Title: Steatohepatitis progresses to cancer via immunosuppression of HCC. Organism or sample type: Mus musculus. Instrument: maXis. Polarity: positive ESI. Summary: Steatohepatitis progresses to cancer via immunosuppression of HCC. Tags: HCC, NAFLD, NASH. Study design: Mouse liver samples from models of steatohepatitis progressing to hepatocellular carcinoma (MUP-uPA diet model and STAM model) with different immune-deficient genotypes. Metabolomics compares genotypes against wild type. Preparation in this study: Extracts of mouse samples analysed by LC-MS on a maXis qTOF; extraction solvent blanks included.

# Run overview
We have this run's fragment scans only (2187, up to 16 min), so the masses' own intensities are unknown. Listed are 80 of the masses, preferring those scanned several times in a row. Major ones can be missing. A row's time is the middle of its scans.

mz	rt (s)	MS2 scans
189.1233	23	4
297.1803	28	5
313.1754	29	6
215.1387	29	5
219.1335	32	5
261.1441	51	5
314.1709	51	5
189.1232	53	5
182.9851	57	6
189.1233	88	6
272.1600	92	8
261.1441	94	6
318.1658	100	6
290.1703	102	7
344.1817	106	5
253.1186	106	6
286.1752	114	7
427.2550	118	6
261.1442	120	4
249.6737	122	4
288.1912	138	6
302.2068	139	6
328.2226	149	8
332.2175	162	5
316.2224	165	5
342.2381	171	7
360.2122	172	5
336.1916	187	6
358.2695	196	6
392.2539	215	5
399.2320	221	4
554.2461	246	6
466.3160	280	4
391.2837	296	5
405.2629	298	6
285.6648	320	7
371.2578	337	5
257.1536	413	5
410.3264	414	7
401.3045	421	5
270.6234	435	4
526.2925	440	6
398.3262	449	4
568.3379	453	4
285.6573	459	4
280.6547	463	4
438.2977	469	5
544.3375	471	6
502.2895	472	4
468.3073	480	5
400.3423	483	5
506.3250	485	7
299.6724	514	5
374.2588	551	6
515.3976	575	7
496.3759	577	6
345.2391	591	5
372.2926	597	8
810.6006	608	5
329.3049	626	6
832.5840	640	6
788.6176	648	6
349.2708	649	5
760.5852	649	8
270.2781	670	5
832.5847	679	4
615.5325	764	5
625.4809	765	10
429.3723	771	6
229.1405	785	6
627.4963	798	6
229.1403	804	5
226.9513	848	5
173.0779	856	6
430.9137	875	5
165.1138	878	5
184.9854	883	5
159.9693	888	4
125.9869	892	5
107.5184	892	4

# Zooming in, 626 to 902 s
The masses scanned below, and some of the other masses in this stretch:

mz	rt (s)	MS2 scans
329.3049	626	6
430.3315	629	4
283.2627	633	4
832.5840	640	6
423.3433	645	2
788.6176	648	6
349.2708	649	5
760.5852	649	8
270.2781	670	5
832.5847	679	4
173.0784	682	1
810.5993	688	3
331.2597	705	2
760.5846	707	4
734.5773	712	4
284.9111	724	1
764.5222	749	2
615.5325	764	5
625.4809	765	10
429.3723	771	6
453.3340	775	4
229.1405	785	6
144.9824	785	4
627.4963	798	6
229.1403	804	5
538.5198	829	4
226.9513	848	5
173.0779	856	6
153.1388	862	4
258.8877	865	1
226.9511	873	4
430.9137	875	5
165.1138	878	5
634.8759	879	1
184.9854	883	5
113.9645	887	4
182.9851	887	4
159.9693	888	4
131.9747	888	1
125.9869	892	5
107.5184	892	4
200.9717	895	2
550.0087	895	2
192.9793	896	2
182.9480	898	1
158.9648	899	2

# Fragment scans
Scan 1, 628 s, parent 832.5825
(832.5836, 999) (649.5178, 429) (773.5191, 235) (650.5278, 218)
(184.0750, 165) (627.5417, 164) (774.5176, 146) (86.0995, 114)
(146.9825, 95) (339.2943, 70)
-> Likely the lipid PC 38:4 (C46H84NO8P, [M+Na]+).
Peak assignments:
- m/z 146.9825 C2H5NaO4P+
- m/z 184.0750 C12H10NO+
- m/z 774.5176 C43H76NaO8P+•
- m/z 832.5836 precursor

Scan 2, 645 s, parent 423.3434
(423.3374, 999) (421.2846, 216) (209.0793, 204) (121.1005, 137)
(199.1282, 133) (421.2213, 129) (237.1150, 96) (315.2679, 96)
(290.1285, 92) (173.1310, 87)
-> Small ions: 121.1005 C9H13+.

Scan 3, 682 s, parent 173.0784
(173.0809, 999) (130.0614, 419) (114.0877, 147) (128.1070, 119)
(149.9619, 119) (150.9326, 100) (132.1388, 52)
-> Unassigned.

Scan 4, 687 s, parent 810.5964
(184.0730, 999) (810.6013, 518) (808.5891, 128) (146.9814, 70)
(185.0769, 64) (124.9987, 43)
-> C46H85NO8P+; most likely C46H84NO8P as [M+H]+. No structure assigned. Class: Glycerophospholipids. This scan alone may not settle the call.
Peak assignments:
- m/z 184.0730 C5H15NO4P+
- m/z 810.6013 precursor

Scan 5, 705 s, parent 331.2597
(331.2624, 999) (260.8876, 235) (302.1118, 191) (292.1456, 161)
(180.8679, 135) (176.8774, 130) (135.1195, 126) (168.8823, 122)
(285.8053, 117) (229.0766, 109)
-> Ion formula probably C20H36NaO2+. Some main peaks are unassigned, so the spectrum may be mixed.

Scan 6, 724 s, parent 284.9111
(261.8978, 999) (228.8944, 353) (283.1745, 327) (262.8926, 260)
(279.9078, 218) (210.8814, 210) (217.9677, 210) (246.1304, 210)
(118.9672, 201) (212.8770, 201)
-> Reads as inorganic or metal-containing ion.

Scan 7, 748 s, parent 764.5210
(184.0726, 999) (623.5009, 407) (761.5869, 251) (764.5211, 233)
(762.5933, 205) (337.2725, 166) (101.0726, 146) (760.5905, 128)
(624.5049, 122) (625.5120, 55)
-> The ion is C43H75NO8P+.

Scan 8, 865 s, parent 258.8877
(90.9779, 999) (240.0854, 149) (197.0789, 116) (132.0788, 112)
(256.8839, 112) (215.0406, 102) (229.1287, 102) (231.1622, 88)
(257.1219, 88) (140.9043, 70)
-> Reads as inorganic or metal-containing ion. This scan alone may not settle the call.

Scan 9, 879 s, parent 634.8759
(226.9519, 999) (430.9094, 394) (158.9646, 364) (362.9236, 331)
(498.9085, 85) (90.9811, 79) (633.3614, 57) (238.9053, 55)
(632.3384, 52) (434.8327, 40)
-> Reads as salt cluster ion.

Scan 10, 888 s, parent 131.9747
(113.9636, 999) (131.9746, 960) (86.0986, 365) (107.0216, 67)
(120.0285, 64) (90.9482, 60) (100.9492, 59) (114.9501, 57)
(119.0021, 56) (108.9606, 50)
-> Reads as inorganic or metal-containing ion.

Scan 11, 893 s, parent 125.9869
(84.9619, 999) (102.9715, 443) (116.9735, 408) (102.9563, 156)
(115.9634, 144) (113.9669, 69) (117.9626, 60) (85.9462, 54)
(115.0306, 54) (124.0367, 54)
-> Reads as inorganic or metal-containing ion.

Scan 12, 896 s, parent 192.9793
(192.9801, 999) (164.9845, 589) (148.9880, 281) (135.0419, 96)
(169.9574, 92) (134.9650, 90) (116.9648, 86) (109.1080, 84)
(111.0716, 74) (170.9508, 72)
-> Reads as inorganic or metal-containing ion.

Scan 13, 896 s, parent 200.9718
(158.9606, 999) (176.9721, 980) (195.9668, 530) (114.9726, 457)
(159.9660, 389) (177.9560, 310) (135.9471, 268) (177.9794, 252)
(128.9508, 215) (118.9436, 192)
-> Reads as inorganic or metal-containing ion.

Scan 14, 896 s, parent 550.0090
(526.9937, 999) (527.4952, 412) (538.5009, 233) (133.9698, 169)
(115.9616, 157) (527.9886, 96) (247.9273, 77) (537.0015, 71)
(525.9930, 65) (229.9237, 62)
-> Reads as inorganic or metal-containing ion. This scan alone may not settle the call.

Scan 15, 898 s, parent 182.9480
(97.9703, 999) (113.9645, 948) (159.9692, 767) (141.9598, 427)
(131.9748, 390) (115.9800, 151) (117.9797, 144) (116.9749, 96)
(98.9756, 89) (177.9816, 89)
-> Reads as inorganic or metal-containing ion.

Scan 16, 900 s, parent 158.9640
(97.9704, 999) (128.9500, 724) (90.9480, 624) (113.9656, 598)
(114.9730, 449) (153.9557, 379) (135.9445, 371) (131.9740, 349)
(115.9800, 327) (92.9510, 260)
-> Reads as salt cluster ion.

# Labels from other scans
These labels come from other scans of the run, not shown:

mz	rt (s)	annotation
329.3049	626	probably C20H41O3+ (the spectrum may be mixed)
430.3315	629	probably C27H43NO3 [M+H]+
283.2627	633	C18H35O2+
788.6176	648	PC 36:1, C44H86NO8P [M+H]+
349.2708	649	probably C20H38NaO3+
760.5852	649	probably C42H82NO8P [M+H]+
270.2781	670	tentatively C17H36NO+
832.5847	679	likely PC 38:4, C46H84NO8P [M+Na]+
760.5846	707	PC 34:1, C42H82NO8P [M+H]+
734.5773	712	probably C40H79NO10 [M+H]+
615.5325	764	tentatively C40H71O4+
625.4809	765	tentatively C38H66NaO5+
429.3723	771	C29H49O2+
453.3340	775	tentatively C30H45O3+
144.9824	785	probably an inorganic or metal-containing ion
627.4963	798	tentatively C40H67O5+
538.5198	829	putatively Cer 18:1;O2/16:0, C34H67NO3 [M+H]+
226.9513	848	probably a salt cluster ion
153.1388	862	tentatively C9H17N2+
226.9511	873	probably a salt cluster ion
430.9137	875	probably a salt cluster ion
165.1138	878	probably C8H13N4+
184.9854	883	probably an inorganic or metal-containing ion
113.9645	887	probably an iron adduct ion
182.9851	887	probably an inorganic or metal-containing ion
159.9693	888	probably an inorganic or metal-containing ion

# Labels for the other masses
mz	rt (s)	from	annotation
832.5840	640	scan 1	likely PC 38:4, C46H84NO8P [M+Na]+
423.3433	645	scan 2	unassigned
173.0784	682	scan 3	unassigned
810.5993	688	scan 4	probably C46H84NO8P [M+H]+
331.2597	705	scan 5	tentatively C20H36NaO2+ (the spectrum may be mixed)
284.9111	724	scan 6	probably an inorganic or metal-containing ion
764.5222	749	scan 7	probably C43H75NO8P+
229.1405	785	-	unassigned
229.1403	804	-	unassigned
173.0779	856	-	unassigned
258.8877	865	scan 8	probably an inorganic or metal-containing ion
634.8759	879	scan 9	probably a salt cluster ion
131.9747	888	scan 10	probably an inorganic or metal-containing ion
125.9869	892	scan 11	probably an inorganic or metal-containing ion
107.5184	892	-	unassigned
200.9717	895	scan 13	probably an inorganic or metal-containing ion
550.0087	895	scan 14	probably an inorganic or metal-containing ion
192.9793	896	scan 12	probably an inorganic or metal-containing ion
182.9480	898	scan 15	probably an inorganic or metal-containing ion
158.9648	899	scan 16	probably a salt cluster ion